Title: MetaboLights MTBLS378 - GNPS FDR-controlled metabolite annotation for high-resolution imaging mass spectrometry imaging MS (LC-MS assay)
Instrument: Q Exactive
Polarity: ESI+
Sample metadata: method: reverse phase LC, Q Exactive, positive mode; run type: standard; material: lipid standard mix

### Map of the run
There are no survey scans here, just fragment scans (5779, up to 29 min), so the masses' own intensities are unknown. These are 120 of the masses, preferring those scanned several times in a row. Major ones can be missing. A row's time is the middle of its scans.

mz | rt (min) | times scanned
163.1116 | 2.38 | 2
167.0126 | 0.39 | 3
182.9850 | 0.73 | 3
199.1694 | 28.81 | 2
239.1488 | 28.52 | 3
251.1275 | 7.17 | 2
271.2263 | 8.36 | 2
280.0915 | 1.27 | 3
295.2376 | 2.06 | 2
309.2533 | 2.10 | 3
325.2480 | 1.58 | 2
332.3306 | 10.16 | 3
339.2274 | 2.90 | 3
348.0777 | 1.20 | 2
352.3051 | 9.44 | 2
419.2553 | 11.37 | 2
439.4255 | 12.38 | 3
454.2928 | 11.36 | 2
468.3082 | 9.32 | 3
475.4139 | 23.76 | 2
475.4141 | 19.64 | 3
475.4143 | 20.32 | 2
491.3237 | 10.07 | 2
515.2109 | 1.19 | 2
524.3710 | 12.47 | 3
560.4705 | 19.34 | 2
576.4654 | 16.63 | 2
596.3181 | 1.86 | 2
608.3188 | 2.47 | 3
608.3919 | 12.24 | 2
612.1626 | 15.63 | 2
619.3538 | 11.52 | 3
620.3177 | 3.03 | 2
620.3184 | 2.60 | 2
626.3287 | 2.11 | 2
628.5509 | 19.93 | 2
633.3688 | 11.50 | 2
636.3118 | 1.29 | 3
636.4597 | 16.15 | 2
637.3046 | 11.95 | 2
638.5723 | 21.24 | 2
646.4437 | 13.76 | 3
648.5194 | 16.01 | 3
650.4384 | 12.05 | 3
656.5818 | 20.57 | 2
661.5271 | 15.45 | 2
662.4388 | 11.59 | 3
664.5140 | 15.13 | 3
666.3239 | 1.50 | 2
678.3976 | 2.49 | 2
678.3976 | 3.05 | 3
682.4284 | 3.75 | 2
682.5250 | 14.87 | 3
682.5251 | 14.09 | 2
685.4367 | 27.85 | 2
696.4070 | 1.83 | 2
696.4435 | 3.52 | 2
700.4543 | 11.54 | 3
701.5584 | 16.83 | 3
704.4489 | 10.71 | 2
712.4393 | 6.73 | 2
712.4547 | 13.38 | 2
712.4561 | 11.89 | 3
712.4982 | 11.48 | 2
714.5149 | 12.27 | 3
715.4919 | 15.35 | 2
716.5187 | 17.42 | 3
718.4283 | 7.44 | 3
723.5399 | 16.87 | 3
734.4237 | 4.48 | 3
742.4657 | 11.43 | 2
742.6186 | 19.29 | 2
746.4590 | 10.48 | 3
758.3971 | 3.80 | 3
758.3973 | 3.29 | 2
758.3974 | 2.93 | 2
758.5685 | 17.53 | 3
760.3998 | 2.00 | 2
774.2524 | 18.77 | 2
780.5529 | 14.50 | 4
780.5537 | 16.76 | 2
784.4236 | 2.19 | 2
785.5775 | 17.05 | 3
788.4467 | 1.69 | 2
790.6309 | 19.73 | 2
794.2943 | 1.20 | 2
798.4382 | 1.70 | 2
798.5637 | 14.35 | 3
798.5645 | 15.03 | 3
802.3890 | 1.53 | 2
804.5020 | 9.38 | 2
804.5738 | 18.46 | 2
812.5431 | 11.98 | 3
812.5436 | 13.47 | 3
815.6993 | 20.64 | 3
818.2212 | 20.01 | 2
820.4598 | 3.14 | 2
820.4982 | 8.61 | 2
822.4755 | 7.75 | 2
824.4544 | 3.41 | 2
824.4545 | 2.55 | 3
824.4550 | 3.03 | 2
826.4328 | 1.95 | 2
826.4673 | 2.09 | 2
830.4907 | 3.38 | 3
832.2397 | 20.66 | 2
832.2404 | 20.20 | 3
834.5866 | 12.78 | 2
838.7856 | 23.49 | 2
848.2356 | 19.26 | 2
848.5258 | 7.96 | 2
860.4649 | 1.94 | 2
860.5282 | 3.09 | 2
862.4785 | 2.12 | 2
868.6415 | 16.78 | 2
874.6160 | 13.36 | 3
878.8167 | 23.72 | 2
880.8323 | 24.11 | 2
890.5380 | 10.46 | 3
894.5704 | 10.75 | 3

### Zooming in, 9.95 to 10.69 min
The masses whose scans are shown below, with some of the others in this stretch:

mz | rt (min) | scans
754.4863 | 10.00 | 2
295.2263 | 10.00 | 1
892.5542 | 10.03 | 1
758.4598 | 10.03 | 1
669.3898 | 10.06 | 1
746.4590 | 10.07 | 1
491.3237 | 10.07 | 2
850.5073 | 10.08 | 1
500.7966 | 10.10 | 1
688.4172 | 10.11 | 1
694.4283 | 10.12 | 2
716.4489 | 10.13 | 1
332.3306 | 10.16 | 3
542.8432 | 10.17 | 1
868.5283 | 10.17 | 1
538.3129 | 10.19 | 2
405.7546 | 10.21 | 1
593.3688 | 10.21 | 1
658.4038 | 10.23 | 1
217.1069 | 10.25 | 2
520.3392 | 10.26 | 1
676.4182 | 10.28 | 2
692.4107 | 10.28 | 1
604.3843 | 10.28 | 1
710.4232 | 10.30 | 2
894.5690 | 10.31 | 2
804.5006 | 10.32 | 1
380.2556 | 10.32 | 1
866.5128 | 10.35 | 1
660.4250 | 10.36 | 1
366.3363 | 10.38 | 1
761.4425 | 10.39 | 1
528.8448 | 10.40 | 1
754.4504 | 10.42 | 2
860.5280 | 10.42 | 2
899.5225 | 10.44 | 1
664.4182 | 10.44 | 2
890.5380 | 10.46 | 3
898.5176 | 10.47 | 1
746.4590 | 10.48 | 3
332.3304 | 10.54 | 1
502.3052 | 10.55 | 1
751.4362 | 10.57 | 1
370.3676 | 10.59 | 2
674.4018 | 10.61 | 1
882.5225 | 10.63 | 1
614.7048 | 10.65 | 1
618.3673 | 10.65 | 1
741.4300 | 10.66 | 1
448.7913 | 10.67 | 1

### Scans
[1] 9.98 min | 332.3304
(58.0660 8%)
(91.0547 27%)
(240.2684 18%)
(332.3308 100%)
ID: [M]+ of C23H42N: Benzyl-dimethyl-tetradecylammonium, CCCCCCCCCCCCCC[N+](C)(C)Cc1ccccc1, or an isomer much like it. Confidence 0.97.
Annotated peaks: 332.3308: precursor; 91.0547: C7H7+; 58.0660: C3H8N+

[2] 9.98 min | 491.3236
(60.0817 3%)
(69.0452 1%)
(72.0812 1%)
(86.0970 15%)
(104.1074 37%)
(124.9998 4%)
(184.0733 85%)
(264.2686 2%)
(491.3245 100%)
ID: By mass alone: 104.1074 C5H14NO+, 86.0970 C5H12N+. Tentative formulas, best first: C29H44N2NaO3+ 0.08. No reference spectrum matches.

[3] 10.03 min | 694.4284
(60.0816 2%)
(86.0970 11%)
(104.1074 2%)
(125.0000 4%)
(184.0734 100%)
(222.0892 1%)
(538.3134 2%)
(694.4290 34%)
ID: Ion formula probably C34H65NO11P+. This ion alone may not settle the call. Confidence 0.76.
Annotated peaks: 694.4290: precursor; 86.0970: C5H12N+

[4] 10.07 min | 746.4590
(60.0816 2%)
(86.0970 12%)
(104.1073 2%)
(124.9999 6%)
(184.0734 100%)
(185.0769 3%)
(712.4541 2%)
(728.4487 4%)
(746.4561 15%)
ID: Tentatively the lipid PC 30:4;O3 (C38H68NO11P, [M+H]+). Confidence 0.85.
Annotated peaks: 746.4561: precursor; 86.0970: C5H12N+

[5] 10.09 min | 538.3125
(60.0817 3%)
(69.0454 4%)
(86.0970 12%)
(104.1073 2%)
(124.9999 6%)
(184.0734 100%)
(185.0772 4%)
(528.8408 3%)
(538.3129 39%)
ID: Tentatively the lipid PC 17:1;O (C25H48NO9P, [M+H]+). Confidence 0.55.
Annotated peaks: 538.3129: precursor; 86.0970: C5H12N+

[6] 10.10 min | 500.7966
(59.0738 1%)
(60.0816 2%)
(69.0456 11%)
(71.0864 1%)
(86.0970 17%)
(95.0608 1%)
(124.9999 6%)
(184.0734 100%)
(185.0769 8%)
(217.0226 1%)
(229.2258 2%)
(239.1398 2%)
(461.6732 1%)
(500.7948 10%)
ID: By mass alone: 86.0970 C5H12N+, 69.0456 C3H5N2+. Formula: undetermined. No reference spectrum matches.

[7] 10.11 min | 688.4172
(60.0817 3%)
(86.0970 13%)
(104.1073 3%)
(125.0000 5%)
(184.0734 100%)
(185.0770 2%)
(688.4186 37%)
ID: C35H63NO10P+; most likely C35H62NO10P as [M+H]+. No structure assigned. Confidence 0.86.
Annotated peaks: 688.4186: precursor; 86.0970: C5H12N+

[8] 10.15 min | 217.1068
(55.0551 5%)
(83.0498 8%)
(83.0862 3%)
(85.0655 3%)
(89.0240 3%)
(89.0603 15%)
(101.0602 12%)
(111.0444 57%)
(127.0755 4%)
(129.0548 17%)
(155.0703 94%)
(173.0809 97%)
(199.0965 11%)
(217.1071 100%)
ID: The ion is C10H17O5+. Possibly formed in the source. Confidence 0.99.
Annotated peaks: 217.1071: precursor; 199.0965: C10H15O4+ (H2O lost); 173.0809: C8H13O4+ (C2H4O lost); 155.0703: C8H11O3+ (C2H6O2 lost); 129.0548: C6H9O3+ (C4H8O2 lost); 127.0755: C7H11O2+ (C3H6O3 lost); 111.0444: C6H7O2+; 101.0602: C5H9O2+; 89.0603: C4H9O2+; 83.0498: C5H7O+; 55.0551: C4H7+

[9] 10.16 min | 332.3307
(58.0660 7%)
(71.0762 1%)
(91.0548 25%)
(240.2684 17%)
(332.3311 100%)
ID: [M]+ of C23H42N: Benzyl-dimethyl-tetradecylammonium, CCCCCCCCCCCCCC[N+](C)(C)Cc1ccccc1, or an isomer much like it. Confidence 0.97.
Annotated peaks: 332.3311: precursor; 91.0548: C7H7+; 58.0660: C3H8N+

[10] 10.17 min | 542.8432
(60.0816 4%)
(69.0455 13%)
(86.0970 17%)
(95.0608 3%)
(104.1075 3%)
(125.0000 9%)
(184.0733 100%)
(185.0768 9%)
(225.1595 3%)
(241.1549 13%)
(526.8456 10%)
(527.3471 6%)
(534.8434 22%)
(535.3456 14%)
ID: By mass alone: 86.0970 C5H12N+, 69.0455 C3H5N2+. Formula: undetermined. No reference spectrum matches.

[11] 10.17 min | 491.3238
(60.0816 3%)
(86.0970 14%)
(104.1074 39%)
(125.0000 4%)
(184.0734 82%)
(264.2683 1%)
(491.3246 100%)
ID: Tentatively the lipid SM 19:2;O2 (C24H47N2O6P, [M+H]+). Confidence 0.66.
Annotated peaks: 491.3246: precursor; 104.1074: C5H14NO+; 86.0970: C5H12N+

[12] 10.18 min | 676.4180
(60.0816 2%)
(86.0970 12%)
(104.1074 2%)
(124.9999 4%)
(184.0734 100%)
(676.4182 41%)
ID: Likely the lipid PC 26:3;O2 (C34H62NO10P, [M+H]+). Confidence 0.87.
Annotated peaks: 676.4182: precursor; 86.0970: C5H12N+

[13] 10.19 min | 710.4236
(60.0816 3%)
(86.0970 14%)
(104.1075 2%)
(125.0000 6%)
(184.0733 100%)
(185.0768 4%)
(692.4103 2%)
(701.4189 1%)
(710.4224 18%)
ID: Tentatively CCCCCOC(=O)CCCCCCC(=O)OCC(COP(=O)([O-])OCC[N+](C)(C)C)OC(=O)CCCCCCC(=O)OCCCCC or a related isomer (C34H64NO12P, [M+H]+). Confidence 0.53.
Candidates for C34H64NO12P [M+H]+, with the chance of each: CCCCCOC(=O)CCCCCCC(=O)OCC(COP(=O)([O-])OCC[N+](C)(C)C)OC(=O)CCCCCCC(=O)OCCCCC (0.14); CCCCCCCCOC(=O)CCCCCCCC(=O)OCC(COP(=O)([O-])OCC[N+](C)(C)C)OC(=O)CCCCCCCC(=O)O (in silico) (0.03); something else (0.83)
Annotated peaks: 710.4224: precursor; 86.0970: C5H12N+

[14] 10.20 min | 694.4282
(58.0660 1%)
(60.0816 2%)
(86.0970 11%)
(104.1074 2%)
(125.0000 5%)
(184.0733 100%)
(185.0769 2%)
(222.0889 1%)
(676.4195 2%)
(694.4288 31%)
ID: Ion formula probably C34H65NO11P+. This ion alone may not settle the call. Confidence 0.73.
Annotated peaks: 694.4288: precursor; 86.0970: C5H12N+

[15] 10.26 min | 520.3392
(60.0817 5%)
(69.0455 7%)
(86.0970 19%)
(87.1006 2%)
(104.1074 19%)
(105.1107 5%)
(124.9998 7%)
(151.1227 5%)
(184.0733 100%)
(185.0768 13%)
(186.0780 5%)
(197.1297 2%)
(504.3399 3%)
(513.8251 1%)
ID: Lipid: LPC 18:2 (C26H50NO7P, [M+H]+).
Annotated peaks: 104.1074: C5H14NO+; 86.0970: C5H12N+; 60.0817: C3H10N+

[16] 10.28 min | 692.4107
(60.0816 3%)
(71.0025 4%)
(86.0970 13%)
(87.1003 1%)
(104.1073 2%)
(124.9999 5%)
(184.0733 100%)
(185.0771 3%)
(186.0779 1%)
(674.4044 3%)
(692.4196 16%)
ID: C34H63NO11P+; most likely C34H62NO11P as [M+H]+. No structure assigned. Confidence 0.88. Class: Glycerophospholipids.
Annotated peaks: 692.4196: precursor; 86.0970: C5H12N+

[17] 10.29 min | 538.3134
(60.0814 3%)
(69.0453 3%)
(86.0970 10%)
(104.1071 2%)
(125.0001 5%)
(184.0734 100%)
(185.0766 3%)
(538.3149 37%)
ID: Tentatively the lipid PC 17:1;O (C25H48NO9P, [M+H]+). Confidence 0.55.
Annotated peaks: 538.3149: precursor; 86.0970: C5H12N+

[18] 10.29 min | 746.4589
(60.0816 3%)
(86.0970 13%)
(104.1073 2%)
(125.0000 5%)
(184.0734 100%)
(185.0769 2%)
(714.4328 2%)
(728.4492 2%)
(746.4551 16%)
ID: Tentatively the lipid PC 30:4;O3 (C38H68NO11P, [M+H]+). Confidence 0.85.
Annotated peaks: 746.4551: precursor; 86.0970: C5H12N+

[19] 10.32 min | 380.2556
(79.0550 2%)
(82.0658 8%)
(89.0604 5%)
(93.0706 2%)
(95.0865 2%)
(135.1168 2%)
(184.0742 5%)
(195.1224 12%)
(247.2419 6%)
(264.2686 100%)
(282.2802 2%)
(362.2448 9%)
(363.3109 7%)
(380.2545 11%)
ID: The ion is C18H39NO5P+. Much of the strong signal is not assigned to this ion.

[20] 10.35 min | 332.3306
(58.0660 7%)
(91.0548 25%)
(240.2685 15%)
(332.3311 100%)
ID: [M]+ of C23H42N: Benzyl-dimethyl-tetradecylammonium, CCCCCCCCCCCCCC[N+](C)(C)Cc1ccccc1, or an isomer much like it. Confidence 0.97. Class: Benzene and substituted derivatives.
Annotated peaks: 332.3311: precursor; 91.0548: C7H7+; 58.0660: C3H8N+

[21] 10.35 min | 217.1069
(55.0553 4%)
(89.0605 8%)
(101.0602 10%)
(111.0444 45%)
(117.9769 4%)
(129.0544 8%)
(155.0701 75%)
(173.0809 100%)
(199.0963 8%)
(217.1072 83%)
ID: [M+H]+ of C10H16O5; best candidate, uncertain: Lactone G (AA-DEG), O=C1CCCCC(=O)OCCOCCO1. This scan alone may not settle the call. Confidence 0.58.
Candidates for C10H16O5 [M+H]+, with the chance of each: Lactone G (AA-DEG), O=C1CCCCC(=O)OCCOCCO1 (0.58); something else (0.42)
Annotated peaks: 217.1072: precursor; 173.0809: C8H13O4+ (C2H4O lost); 155.0701: C8H11O3+ (C2H6O2 lost); 129.0544: C6H9O3+ (C4H8O2 lost); 111.0444: C6H7O2+; 101.0602: C5H9O2+; 89.0605: C4H9O2+

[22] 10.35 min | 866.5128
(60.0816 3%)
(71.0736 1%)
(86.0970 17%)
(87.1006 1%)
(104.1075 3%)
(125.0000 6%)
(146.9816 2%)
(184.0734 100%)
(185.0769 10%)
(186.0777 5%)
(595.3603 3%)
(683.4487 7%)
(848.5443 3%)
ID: Ion formula probably C46H77NO12P+. Confidence 0.62.
Candidates for C46H76NO12P [M+H]+, with the chance of each: CCC=CCC(O)C=CC=CC=CC=CC(O)C(O)CCCC(=O)OCC(COP(=O)([O-])OCC[N+](C)(C)C)OC(=O)CCCCCCCCc1oc(CCC)c(C)c1C (0.21); CCC=CCC(O)C=CC=CC=CC=CC(O)C(O)CCCC(=O)OC(COC(=O)CCCCCCCCc1oc(CCC)c(C)c1C)COP(=O)([O-])OCC[N+](C)(C)C (0.20); something else (0.59)
Annotated peaks: 86.0970: C5H12N+

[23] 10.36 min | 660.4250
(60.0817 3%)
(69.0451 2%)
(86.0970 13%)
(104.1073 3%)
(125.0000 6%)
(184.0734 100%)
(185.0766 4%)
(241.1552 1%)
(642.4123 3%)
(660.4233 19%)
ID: Tentatively the lipid PC 26:2;O2 (C34H64NO10P, [M+H-H2O]+). Confidence 0.51.
Annotated peaks: 660.4233: precursor; 86.0970: C5H12N+

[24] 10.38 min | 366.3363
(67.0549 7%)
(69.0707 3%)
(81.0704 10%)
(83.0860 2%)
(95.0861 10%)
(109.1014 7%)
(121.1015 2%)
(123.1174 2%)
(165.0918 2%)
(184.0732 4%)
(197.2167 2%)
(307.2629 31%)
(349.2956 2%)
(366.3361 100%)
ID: The ion is C23H44NO2+. Confidence 1.00.
Annotated peaks: 366.3361: precursor; 165.0918: C10H13O2+; 123.1174: C9H15+; 121.1015: C9H13+; 109.1014: C8H13+; 95.0861: C7H11+; 83.0860: C6H11+; 81.0704: C6H9+; 69.0707: C5H9+; 67.0549: C5H7+

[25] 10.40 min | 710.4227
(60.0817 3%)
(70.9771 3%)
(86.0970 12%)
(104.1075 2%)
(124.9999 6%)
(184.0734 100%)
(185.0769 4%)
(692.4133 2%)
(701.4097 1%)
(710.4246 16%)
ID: Tentatively CCCCCOC(=O)CCCCCCC(=O)OCC(COP(=O)([O-])OCC[N+](C)(C)C)OC(=O)CCCCCCC(=O)OCCCCC or a related isomer (C34H64NO12P, [M+H]+). Confidence 0.53.
Candidates for C34H64NO12P [M+H]+, with the chance of each: CCCCCOC(=O)CCCCCCC(=O)OCC(COP(=O)([O-])OCC[N+](C)(C)C)OC(=O)CCCCCCC(=O)OCCCCC (0.14); CCCCCCCCOC(=O)CCCCCCCC(=O)OCC(COP(=O)([O-])OCC[N+](C)(C)C)OC(=O)CCCCCCCC(=O)O (in silico) (0.03); something else (0.83)
Annotated peaks: 710.4246: precursor; 86.0970: C5H12N+

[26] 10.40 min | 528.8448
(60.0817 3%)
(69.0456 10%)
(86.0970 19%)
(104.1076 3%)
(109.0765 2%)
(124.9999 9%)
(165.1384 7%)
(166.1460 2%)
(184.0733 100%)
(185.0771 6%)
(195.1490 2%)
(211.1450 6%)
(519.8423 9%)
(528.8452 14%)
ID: By mass alone: 86.0970 C5H12N+, 69.0456 C3H5N2+. Formula: undetermined. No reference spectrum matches.

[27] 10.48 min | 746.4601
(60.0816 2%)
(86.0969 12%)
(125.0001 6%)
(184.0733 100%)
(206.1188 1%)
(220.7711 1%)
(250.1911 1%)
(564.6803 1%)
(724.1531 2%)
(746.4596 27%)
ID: Tentatively the lipid PC 30:4;O3 (C38H68NO11P, [M+H]+). Confidence 0.84.
Annotated peaks: 746.4596: precursor; 86.0969: C5H12N+

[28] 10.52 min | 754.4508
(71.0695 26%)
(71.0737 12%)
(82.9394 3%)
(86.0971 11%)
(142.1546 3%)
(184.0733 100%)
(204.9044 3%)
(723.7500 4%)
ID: By mass alone: 86.0971 C5H12N+. Tentative formulas, best first: C43H64NO10+ 0.13. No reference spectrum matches.

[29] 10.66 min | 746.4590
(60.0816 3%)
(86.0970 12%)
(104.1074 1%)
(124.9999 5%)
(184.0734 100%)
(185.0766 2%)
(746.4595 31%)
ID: Tentatively the lipid PC 30:4;O3 (C38H68NO11P, [M+H]+). Confidence 0.85.
Annotated peaks: 746.4595: precursor; 86.0970: C5H12N+

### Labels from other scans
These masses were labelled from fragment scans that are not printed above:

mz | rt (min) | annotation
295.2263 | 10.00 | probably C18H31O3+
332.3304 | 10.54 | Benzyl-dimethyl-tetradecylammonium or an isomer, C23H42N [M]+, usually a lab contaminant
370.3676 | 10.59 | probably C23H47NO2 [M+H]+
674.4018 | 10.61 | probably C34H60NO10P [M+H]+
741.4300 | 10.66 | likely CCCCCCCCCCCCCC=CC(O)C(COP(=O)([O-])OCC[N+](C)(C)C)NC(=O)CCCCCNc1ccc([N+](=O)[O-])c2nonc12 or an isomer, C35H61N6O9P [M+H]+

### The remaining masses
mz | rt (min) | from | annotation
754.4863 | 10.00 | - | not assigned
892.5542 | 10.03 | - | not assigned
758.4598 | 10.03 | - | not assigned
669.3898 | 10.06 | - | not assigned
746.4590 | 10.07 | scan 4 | tentatively PC 30:4;O3, C38H68NO11P [M+H]+
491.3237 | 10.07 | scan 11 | tentatively SM 19:2;O2, C24H47N2O6P [M+H]+
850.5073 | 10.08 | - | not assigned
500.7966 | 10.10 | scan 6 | not assigned
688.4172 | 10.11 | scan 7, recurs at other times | probably C35H62NO10P [M+H]+ (perhaps background, or a peak's tail)
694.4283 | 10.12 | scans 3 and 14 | tentatively C34H65NO11P+
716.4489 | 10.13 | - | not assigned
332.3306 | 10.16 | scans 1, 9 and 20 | Benzyl-dimethyl-tetradecylammonium or an isomer, C23H42N [M]+, usually a lab contaminant
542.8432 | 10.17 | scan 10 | not assigned
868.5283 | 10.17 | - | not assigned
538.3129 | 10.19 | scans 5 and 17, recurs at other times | tentatively PC 17:1;O, C25H48NO9P [M+H]+ (perhaps background, or a peak's tail)
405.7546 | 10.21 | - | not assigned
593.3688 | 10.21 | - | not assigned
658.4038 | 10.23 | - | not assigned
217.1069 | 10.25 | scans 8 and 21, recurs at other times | tentatively Lactone G (AA-DEG), C10H16O5 [M+H]+, usually a lab contaminant (perhaps background, or a peak's tail)
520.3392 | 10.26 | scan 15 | LPC 18:2, C26H50NO7P [M+H]+
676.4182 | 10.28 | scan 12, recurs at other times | likely PC 26:3;O2, C34H62NO10P [M+H]+ (perhaps background, or a peak's tail)
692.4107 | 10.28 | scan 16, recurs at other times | probably C34H62NO11P [M+H]+ (perhaps background, or a peak's tail)
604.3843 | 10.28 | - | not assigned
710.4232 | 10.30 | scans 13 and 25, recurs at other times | tentatively CCCCCOC(=O)CCCCCCC(=O)OCC(COP(=O)([O-])OCC[N+](C)(C)C)OC(=O)CCCCCCC(=O)OCCCCC or an isomer, C34H64NO12P [M+H]+ (perhaps background, or a peak's tail)
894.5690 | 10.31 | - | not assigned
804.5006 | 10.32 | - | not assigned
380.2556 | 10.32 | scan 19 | probably C18H39NO5P+ (the spectrum may be mixed)
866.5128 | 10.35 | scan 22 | tentatively C46H77NO12P+
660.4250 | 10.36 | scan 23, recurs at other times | tentatively PC 26:2;O2, C34H64NO10P [M+H-H2O]+ (perhaps background, or a peak's tail)
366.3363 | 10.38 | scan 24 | C23H44NO2+
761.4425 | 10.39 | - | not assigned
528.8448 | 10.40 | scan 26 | not assigned
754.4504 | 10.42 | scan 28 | not assigned
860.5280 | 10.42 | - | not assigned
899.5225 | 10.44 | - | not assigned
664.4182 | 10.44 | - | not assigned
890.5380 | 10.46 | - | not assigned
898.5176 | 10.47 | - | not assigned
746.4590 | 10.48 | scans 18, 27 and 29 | tentatively PC 30:4;O3, C38H68NO11P [M+H]+
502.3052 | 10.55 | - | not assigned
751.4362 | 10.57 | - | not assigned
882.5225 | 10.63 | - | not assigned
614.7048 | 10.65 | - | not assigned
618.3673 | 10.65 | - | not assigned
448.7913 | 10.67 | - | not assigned